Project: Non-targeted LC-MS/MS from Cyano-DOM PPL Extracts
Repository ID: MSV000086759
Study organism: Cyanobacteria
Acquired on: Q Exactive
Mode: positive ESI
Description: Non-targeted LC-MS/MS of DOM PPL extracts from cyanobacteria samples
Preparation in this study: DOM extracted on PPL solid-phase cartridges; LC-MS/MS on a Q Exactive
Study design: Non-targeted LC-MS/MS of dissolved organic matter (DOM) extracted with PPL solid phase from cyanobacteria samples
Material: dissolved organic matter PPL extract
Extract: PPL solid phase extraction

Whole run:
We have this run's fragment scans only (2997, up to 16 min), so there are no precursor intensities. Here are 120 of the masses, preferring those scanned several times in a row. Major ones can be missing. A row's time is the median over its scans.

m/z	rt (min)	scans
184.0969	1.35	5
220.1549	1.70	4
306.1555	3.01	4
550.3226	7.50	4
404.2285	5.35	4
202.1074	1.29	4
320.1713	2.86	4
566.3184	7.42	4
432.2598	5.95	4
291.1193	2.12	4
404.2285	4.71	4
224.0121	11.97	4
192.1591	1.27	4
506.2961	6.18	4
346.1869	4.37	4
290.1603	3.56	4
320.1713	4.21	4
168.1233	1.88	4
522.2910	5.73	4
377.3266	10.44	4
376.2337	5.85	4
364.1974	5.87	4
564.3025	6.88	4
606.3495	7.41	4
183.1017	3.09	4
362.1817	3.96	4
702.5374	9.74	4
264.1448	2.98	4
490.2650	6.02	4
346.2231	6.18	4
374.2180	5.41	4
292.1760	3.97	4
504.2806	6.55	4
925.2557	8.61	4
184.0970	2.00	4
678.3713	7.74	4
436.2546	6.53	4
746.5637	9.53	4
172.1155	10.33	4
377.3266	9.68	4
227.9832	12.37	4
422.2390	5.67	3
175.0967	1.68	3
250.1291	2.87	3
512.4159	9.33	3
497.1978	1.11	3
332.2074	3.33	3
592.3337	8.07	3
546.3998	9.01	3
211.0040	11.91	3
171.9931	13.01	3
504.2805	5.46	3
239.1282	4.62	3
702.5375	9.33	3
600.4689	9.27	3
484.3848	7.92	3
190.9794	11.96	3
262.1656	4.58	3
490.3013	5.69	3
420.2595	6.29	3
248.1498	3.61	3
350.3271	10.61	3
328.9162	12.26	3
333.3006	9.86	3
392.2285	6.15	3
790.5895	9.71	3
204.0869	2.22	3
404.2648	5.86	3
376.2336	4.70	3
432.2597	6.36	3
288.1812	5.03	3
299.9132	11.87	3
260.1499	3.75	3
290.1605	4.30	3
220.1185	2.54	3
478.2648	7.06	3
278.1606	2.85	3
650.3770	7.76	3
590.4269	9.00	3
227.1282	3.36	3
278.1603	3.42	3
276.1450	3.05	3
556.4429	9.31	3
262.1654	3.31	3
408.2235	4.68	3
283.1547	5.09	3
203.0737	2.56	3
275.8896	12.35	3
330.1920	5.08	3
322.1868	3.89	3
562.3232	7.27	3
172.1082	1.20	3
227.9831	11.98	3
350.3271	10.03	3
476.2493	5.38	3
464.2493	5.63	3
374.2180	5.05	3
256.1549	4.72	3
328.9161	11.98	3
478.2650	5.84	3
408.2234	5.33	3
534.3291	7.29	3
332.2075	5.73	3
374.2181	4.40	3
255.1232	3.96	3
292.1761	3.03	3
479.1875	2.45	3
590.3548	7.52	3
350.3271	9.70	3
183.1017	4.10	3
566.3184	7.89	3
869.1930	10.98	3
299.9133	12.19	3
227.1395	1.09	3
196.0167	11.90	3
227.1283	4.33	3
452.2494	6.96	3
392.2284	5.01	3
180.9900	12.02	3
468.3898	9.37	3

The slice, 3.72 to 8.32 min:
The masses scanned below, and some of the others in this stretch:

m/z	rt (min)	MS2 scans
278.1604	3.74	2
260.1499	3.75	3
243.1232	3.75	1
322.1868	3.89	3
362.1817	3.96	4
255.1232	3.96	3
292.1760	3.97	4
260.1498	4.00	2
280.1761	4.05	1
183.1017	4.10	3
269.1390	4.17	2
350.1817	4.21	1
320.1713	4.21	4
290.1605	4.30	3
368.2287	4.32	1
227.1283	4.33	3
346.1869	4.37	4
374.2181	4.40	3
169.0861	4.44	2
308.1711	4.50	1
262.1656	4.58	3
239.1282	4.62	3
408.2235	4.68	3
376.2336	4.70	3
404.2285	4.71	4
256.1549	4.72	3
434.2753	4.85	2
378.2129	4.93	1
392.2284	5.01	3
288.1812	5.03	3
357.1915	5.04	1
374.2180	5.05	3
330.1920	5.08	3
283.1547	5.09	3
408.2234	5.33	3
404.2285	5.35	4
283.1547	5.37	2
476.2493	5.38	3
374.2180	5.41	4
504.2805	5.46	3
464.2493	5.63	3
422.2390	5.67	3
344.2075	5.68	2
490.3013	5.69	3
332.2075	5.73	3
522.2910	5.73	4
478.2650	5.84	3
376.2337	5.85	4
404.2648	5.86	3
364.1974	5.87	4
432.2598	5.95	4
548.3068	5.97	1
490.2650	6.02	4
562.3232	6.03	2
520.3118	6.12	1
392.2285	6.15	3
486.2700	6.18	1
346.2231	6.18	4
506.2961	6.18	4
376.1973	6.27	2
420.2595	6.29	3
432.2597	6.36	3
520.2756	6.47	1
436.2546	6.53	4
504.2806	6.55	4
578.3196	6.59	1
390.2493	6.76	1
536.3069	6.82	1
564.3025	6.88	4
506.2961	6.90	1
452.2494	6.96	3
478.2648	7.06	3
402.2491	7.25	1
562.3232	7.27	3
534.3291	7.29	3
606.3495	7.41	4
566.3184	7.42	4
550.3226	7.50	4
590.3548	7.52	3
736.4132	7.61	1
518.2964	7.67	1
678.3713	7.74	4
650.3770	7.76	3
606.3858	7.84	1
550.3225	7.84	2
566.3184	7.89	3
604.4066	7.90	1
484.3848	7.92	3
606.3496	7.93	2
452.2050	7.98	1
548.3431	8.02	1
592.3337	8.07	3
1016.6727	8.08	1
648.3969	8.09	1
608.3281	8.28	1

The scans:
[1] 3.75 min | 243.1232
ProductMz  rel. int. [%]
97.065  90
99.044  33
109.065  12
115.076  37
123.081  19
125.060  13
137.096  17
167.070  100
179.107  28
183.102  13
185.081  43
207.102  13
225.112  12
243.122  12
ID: Composition C12H19O5+; not identified further. Estimated probability 0.99.
Peak assignments: 243.122 precursor; 225.112 C12H17O4+ loss of H2O; 207.102 C12H15O3+ loss of 2 H2O; 185.081 C9H13O4+ loss of C3H6O; 183.102 C10H15O3+ loss of C2H4O2; 179.107 C11H15O2+ loss of CH2O2 + H2O; 167.070 C9H11O3+ loss of C3H8O2; 137.096 C9H13O+; 125.060 C7H9O2+; 115.076 C6H11O2+; 109.065 C7H9O+; 99.044 C5H7O2+; 97.065 C6H9O+

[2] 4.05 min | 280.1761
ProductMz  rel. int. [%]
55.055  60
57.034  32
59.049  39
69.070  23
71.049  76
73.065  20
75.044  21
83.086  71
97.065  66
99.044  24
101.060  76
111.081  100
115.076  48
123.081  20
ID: Likely formula C12H22O6 ([M+NH4]+, ion C12H26NO6+). Estimated probability 0.97.
Peak assignments: 115.076 C6H11O2+; 111.081 C7H11O+; 101.060 C5H9O2+; 99.044 C5H7O2+; 97.065 C6H9O+; 83.086 C6H11+; 75.044 C3H7O2+; 73.065 C4H9O+; 71.049 C4H7O+; 69.070 C5H9+; 59.049 C3H7O+; 57.034 C3H5O+; 55.055 C4H7+

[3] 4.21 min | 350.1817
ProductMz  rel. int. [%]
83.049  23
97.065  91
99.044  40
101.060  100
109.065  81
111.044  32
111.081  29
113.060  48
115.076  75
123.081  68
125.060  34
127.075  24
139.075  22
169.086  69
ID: Likely formula C15H24O8 ([M+NH4]+, ion C15H28NO8+). Estimated probability 0.92.
Peak assignments: 169.086 C9H13O3+; 139.075 C8H11O2+; 127.075 C7H11O2+; 125.060 C7H9O2+; 115.076 C6H11O2+; 113.060 C6H9O2+; 111.081 C7H11O+; 111.044 C6H7O2+; 109.065 C7H9O+; 101.060 C5H9O2+; 99.044 C5H7O2+; 97.065 C6H9O+; 83.049 C5H7O+

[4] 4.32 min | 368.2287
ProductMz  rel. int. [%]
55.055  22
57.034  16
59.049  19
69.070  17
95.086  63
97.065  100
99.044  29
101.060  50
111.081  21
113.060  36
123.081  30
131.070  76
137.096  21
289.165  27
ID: Likely formula C16H30O8 ([M+NH4]+, ion C16H34NO8+). Estimated probability 0.96.
Peak assignments: 289.165 C14H25O6+; 137.096 C9H13O+; 131.070 C6H11O3+; 113.060 C6H9O2+; 111.081 C7H11O+; 101.060 C5H9O2+; 99.044 C5H7O2+; 97.065 C6H9O+; 95.086 C7H11+; 69.070 C5H9+; 59.049 C3H7O+; 57.034 C3H5O+; 55.055 C4H7+

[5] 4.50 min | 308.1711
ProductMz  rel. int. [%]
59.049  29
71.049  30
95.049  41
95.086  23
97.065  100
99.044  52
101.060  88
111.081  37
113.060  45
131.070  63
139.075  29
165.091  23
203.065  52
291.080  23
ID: Likely formula C13H22O7 ([M+NH4]+, ion C13H26NO7+). Estimated probability 0.90.
Peak assignments: 165.091 C10H13O2+; 139.075 C8H11O2+; 131.070 C6H11O3+; 113.060 C6H9O2+; 111.081 C7H11O+; 101.060 C5H9O2+; 99.044 C5H7O2+; 97.065 C6H9O+; 95.086 C7H11+; 95.049 C6H7O+; 71.049 C4H7O+; 59.049 C3H7O+

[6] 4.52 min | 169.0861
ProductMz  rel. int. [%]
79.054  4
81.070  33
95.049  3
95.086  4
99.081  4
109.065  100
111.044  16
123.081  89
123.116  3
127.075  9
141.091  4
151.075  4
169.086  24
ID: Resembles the [M+H]+ spectrum of FA 9:2 (m/z 155.1067); the precursor differs by +O -H2. Ion C9H13O3+, neutral C9H12O3. Treat the relationship as a lead only.
Peak assignments: 169.086 precursor; 151.075 C9H11O2+ loss of H2O; 111.044 C6H7O2+ loss of C3H6O; 109.065 C7H9O+ loss of C2H4O2; 99.081 C6H11O+ loss of C3H2O2; 95.086 C7H11+ loss of C2H2O3; 95.049 C6H7O+ loss of C3H6O2; 81.070 C6H9+ loss of C3H4O3; 79.054 C6H7+ loss of C3H6O3

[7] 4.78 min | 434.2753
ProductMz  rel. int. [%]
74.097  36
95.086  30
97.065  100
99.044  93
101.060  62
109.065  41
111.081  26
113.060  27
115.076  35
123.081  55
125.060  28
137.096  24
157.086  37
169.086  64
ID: Best ion formula, uncertain: C21H40NO8+. Estimated probability 0.89.
Peak assignments: 169.086 C9H13O3+; 157.086 C8H13O3+; 137.096 C9H13O+; 125.060 C7H9O2+; 115.076 C6H11O2+; 113.060 C6H9O2+; 111.081 C7H11O+; 109.065 C7H9O+; 101.060 C5H9O2+; 99.044 C5H7O2+; 97.065 C6H9O+; 95.086 C7H11+

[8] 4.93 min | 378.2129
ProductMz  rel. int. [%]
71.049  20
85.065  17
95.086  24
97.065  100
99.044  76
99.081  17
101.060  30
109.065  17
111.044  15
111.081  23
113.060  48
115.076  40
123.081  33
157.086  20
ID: Best ion formula, uncertain: C17H32NO8+. Estimated probability 0.60.
Peak assignments: 157.086 C8H13O3+; 115.076 C6H11O2+; 113.060 C6H9O2+; 111.081 C7H11O+; 111.044 C6H7O2+; 109.065 C7H9O+; 101.060 C5H9O2+; 99.081 C6H11O+; 99.044 C5H7O2+; 97.065 C6H9O+; 95.086 C7H11+; 85.065 C5H9O+; 71.049 C4H7O+

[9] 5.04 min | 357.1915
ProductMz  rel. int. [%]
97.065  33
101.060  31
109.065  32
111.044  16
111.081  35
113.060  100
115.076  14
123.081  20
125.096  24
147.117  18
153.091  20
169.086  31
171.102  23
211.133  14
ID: Best ion formula, uncertain: C18H29O7+. This ion alone may not settle the call. Estimated probability 0.64.
Peak assignments: 211.133 C12H19O3+; 171.102 C9H15O3+; 169.086 C9H13O3+; 153.091 C9H13O2+; 147.117 C11H15+; 125.096 C8H13O+; 115.076 C6H11O2+; 113.060 C6H9O2+; 111.081 C7H11O+; 111.044 C6H7O2+; 109.065 C7H9O+; 101.060 C5H9O2+; 97.065 C6H9O+

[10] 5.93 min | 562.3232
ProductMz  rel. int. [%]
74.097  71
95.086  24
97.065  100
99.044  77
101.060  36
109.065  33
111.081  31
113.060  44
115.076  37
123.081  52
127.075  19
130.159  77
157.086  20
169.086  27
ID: Low-mass fragments fit 130.159 C8H20N+, 95.086 C7H11+, 74.097 C4H12N+. Tentative formulas, best first: C27H48NO11+ 0.27. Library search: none.

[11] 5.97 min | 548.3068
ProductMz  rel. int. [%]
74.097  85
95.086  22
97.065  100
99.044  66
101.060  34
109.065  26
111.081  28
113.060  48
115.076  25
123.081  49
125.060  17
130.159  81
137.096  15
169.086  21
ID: Best ion formula, uncertain: C26H46NO11+. Estimated probability 0.52.
Peak assignments: 169.086 C9H13O3+; 137.096 C9H13O+; 125.060 C7H9O2+; 115.076 C6H11O2+; 113.060 C6H9O2+; 111.081 C7H11O+; 109.065 C7H9O+; 101.060 C5H9O2+; 99.044 C5H7O2+; 97.065 C6H9O+; 95.086 C7H11+

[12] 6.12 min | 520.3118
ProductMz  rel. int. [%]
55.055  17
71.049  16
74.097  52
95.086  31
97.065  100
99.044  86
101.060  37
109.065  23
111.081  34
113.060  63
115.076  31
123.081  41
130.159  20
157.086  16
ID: Low-mass fragments fit 130.159 C8H20N+, 101.060 C5H9O2+, 95.086 C7H11+, 74.097 C4H12N+, 55.055 C4H7+. Tentative formulas, best first: C25H46NO10+ 0.42. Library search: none.

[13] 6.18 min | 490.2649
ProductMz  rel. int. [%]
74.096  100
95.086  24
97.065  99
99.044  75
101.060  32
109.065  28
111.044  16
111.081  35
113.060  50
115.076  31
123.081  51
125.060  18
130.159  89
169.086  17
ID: Best ion formula, uncertain: C23H40NO10+. Estimated probability 0.57.
Peak assignments: 169.086 C9H13O3+; 125.060 C7H9O2+; 115.076 C6H11O2+; 113.060 C6H9O2+; 111.081 C7H11O+; 111.044 C6H7O2+; 109.065 C7H9O+; 101.060 C5H9O2+; 99.044 C5H7O2+; 97.065 C6H9O+; 95.086 C7H11+

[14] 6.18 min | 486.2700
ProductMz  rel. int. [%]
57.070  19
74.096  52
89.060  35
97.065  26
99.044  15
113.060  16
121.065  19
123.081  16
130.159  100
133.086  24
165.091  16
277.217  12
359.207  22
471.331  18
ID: Best ion formula, uncertain: C24H40NO9+. Estimated probability 0.54.
Peak assignments: 359.207 C18H31O7+; 277.217 C18H29O2+; 165.091 C10H13O2+; 133.086 C6H13O3+; 130.159 C8H20N+; 121.065 C8H9O+; 113.060 C6H9O2+; 99.044 C5H7O2+; 97.065 C6H9O+; 89.060 C4H9O2+; 74.096 C4H12N+; 57.070 C4H9+

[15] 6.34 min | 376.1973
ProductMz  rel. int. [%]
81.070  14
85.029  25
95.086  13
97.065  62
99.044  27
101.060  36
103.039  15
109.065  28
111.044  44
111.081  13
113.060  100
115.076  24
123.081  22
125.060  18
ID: Likely formula C17H26O8 ([M+NH4]+, ion C17H30NO8+). Estimated probability 0.90.
Peak assignments: 125.060 C7H9O2+; 115.076 C6H11O2+; 113.060 C6H9O2+; 111.081 C7H11O+; 111.044 C6H7O2+; 109.065 C7H9O+; 103.039 C4H7O3+; 101.060 C5H9O2+; 99.044 C5H7O2+; 97.065 C6H9O+; 95.086 C7H11+; 85.029 C4H5O2+; 81.070 C6H9+

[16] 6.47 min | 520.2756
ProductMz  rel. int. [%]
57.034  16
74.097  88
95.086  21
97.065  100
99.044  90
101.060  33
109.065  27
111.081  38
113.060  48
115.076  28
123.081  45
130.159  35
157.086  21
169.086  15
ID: Low-mass fragments fit 130.159 C8H20N+, 101.060 C5H9O2+, 95.086 C7H11+, 74.097 C4H12N+, 57.034 C3H5O+. Tentative formulas, best first: C24H42NO11+ 0.45. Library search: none.

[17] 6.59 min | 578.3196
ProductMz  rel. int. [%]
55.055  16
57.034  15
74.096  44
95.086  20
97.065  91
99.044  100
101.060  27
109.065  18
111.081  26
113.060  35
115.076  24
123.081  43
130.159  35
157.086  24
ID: Low-mass fragments fit 130.159 C8H20N+, 95.086 C7H11+, 74.096 C4H12N+, 57.034 C3H5O+, 55.055 C4H7+. Tentative formulas, best first: C27H48NO12+ 0.26. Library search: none.

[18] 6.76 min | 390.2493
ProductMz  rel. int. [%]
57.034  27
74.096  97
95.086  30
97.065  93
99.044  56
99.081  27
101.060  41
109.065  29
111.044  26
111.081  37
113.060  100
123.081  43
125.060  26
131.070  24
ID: Composition C19H36NO7+; not identified further. This scan alone may not settle the call. Estimated probability 0.93.
Peak assignments: 131.070 C6H11O3+; 125.060 C7H9O2+; 113.060 C6H9O2+; 111.081 C7H11O+; 111.044 C6H7O2+; 109.065 C7H9O+; 101.060 C5H9O2+; 99.081 C6H11O+; 99.044 C5H7O2+; 97.065 C6H9O+; 95.086 C7H11+; 57.034 C3H5O+

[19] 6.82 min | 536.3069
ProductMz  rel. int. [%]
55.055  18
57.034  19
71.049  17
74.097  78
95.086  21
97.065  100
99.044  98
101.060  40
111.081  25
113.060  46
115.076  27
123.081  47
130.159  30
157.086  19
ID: Low-mass fragments fit 130.159 C8H20N+, 95.086 C7H11+, 74.097 C4H12N+, 57.034 C3H5O+, 55.055 C4H7+. Tentative formulas, best first: C25H46NO11+ 0.48. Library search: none.

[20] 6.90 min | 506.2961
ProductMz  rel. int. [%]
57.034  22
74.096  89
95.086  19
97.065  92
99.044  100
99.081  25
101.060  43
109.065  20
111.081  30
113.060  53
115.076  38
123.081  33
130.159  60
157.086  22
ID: Low-mass fragments fit 130.159 C8H20N+, 95.086 C7H11+, 74.096 C4H12N+, 57.034 C3H5O+. Tentative formulas, best first: C24H44NO10+ 0.44. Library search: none.

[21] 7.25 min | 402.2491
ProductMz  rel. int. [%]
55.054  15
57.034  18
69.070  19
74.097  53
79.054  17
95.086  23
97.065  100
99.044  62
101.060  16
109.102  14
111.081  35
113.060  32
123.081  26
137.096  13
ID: Best ion formula, uncertain: C20H36NO7+. Estimated probability 0.76.
Peak assignments: 137.096 C9H13O+; 113.060 C6H9O2+; 111.081 C7H11O+; 109.102 C8H13+; 101.060 C5H9O2+; 99.044 C5H7O2+; 97.065 C6H9O+; 95.086 C7H11+; 79.054 C6H7+; 69.070 C5H9+; 57.034 C3H5O+; 55.054 C4H7+

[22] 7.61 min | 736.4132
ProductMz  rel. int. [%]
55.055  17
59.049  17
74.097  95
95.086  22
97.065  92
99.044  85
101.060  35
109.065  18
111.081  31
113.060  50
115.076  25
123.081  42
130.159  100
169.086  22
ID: Low-mass fragments fit 130.159 C8H20N+, 109.065 C7H9O+, 95.086 C7H11+, 74.097 C4H12N+, 59.049 C3H7O+, 55.055 C4H7+. Tentative formulas, best first: C35H62NO15+ 0.28. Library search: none.

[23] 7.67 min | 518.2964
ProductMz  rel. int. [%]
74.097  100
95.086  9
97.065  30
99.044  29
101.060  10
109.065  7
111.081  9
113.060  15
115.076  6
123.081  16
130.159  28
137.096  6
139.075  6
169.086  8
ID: Low-mass fragments fit 130.159 C8H20N+, 101.060 C5H9O2+, 95.086 C7H11+, 74.097 C4H12N+. Tentative formulas, best first: C25H44NO10+ 0.42. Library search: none.

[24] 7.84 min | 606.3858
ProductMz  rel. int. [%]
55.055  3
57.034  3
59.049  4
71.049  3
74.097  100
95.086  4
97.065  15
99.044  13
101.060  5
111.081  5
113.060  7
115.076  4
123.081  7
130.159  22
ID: Low-mass fragments fit 130.159 C8H20N+, 101.060 C5H9O2+, 74.097 C4H12N+. Tentative formulas, best first: C30H56NO11+ 0.15. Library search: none.

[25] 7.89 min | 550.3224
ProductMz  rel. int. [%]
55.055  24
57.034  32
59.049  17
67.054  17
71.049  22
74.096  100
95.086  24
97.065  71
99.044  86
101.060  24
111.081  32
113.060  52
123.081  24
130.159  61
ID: Low-mass fragments fit 130.159 C8H20N+, 95.086 C7H11+, 74.096 C4H12N+, 67.054 C5H7+, 59.049 C3H7O+, 57.034 C3H5O+, 55.055 C4H7+. Tentative formulas, best first: C26H48NO11+ 0.33. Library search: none.

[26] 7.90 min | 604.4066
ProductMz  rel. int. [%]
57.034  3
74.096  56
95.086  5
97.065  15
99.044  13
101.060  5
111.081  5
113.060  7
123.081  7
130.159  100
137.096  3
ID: Low-mass fragments fit 130.159 C8H20N+, 74.096 C4H12N+. Tentative formulas, best first: C31H58NO10+ 0.39. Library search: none.

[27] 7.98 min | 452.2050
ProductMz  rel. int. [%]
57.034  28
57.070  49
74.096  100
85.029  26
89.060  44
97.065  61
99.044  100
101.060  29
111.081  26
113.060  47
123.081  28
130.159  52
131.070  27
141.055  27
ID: Low-mass fragments fit 130.159 C8H20N+, 89.060 C4H9O2+, 85.029 C4H5O2+, 74.096 C4H12N+, 57.070 C4H9+, 57.034 C3H5O+. Often a marker: 89.060 (polyethylene glycol unit); isomers are possible. Tentative formulas, best first: C19H35NO9P+ 0.17. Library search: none.

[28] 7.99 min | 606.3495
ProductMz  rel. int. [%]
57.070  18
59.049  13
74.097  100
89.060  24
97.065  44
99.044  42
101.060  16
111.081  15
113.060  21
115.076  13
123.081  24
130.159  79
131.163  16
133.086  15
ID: Low-mass fragments fit 130.159 C8H20N+, 101.060 C5H9O2+, 89.060 C4H9O2+, 74.097 C4H12N+, 59.049 C3H7O+, 57.070 C4H9+. Often a marker: 89.060 (polyethylene glycol unit); isomers are possible. Tentative formulas, best first: C29H52NO12+ 0.20. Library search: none.

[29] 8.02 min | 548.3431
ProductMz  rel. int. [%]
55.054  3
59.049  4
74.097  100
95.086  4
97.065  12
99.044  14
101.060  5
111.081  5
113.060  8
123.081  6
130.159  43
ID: Low-mass fragments fit 130.159 C8H20N+, 74.097 C4H12N+. Tentative formulas, best first: C27H50NO10+ 0.40. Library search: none.

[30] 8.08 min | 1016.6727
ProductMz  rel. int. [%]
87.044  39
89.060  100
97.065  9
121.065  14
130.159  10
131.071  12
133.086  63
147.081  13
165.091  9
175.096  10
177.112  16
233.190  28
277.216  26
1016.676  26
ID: Likely formula C50H94O19 ([M+NH4]+, ion C50H98NO19+). Estimated probability 0.89.
Ranked candidates for C50H94O19 [M+NH4]+: CC(C)(C)CC(C)(C)c1ccc(OCCOCCOCCOCCOCCOCCOCCOCCOCCOCCOCCOCCOCCOCCOCCOCCOCCOCCO)cc1 0.48; CCCCCCCCc1ccc(OCCOCCOCCOCCOCCOCCOCCOCCOCCOCCOCCOCCOCCOCCOCCOCCOCCOCCO)cc1 0.21; other 0.31
Peak assignments: 1016.676 precursor; 277.216 C18H29O2+; 233.190 C16H25O+; 177.112 C8H17O4+; 175.096 C8H15O4+; 165.091 C10H13O2+; 147.081 C10H11O+; 133.086 C6H13O3+; 131.071 C6H11O3+; 121.065 C8H9O+; 97.065 C6H9O+; 89.060 C4H9O2+; 87.044 C4H7O2+

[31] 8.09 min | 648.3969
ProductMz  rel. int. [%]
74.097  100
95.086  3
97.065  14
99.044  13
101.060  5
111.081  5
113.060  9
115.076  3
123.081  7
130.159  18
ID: Low-mass fragments fit 130.159 C8H20N+, 74.097 C4H12N+. Tentative formulas, best first: C32H58NO12+ 0.17. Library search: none.

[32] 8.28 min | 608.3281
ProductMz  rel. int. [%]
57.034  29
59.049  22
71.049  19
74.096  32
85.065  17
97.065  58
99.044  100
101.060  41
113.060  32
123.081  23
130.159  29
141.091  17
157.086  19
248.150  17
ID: Best ion formula, uncertain: C28H50NO13+. Estimated probability 0.50.
Peak assignments: 248.150 C11H22NO5+; 157.086 C8H13O3+; 141.091 C8H13O2+; 113.060 C6H9O2+; 101.060 C5H9O2+; 99.044 C5H7O2+; 97.065 C6H9O+; 85.065 C5H9O+; 71.049 C4H7O+; 59.049 C3H7O+; 57.034 C3H5O+

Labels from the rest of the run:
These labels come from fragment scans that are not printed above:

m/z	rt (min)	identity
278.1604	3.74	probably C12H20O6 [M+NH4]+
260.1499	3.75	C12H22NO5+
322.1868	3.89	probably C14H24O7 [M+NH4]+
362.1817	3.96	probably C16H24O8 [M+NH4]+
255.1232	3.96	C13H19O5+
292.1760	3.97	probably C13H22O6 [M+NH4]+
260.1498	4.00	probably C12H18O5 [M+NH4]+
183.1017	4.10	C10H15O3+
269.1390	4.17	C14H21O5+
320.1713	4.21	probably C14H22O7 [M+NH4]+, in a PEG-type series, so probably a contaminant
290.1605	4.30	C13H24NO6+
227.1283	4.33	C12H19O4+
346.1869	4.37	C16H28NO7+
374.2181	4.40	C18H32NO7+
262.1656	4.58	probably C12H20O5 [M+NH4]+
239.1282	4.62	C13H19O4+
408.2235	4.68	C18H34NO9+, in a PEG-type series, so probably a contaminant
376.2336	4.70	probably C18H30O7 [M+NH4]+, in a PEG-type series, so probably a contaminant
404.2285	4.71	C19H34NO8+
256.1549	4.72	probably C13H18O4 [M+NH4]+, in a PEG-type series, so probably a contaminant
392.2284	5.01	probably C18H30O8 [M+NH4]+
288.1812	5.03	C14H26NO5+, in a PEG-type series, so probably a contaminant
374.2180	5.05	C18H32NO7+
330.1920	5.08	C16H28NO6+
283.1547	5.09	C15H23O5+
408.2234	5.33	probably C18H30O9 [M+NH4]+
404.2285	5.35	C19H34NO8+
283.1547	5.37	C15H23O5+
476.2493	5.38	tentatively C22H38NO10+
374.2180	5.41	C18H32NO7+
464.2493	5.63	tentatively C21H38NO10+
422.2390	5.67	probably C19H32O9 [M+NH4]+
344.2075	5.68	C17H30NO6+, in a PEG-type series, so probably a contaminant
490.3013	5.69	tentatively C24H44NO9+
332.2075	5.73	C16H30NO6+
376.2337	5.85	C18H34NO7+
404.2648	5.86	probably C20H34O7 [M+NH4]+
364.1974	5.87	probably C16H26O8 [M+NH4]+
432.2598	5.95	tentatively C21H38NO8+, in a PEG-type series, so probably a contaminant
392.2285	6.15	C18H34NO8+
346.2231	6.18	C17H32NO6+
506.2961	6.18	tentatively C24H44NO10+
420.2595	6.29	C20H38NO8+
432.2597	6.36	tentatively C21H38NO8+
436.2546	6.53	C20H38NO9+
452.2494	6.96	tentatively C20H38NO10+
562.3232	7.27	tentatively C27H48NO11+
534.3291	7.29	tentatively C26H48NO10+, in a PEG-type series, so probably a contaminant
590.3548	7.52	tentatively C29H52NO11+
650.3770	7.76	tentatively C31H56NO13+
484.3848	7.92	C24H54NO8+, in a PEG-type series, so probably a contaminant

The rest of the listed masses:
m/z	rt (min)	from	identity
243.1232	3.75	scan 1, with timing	probably [M+H-H2O]+ of the molecule that gives 278.1604 (C12H20O6)
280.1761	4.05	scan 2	probably C12H22O6 [M+NH4]+
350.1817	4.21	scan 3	probably C15H24O8 [M+NH4]+
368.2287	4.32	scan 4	probably C16H30O8 [M+NH4]+
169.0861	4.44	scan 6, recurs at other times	probably C9H12O3 [M+H]+ (perhaps background, or a peak's tail)
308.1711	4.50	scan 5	probably C13H22O7 [M+NH4]+
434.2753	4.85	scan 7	tentatively C21H40NO8+
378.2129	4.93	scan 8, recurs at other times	tentatively C17H32NO8+ (perhaps background, or a peak's tail)
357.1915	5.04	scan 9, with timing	probably [M+H-H2O]+ of the molecule that gives 392.2284 (C18H30O8)
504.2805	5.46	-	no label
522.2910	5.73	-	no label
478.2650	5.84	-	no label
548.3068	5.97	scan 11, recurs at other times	tentatively C26H46NO11+ (perhaps background, or a peak's tail)
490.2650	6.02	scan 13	tentatively C23H40NO10+
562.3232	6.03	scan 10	no label
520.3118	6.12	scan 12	no label
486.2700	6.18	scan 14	tentatively C24H40NO9+
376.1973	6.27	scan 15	probably C17H26O8 [M+NH4]+
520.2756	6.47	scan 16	no label
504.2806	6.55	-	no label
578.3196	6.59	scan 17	no label
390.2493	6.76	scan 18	probably C19H36NO7+
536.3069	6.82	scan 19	no label
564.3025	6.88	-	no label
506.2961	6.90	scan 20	no label
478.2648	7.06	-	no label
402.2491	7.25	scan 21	tentatively C20H36NO7+, in a PEG-type series, so probably a contaminant
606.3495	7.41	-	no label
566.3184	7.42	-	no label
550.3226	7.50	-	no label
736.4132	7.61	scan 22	no label
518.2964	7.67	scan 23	no label
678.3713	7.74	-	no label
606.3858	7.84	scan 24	no label
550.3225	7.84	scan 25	no label
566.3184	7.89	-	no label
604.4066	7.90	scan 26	no label
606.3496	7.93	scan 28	no label
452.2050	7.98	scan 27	no label
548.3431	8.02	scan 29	no label
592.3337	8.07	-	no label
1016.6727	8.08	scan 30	probably C50H94O19 [M+NH4]+
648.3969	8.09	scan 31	no label
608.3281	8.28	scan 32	tentatively C28H50NO13+

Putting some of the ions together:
- At 3.74 min, 2 masses probably come from one molecule, C12H20O6: 278.1604 [M+NH4]+ and 243.1232 [M+H-H2O]+.
- At 5.01 min, 2 masses probably come from one molecule, C18H30O8: 392.2284 [M+NH4]+ and 357.1915 [M+H-H2O]+.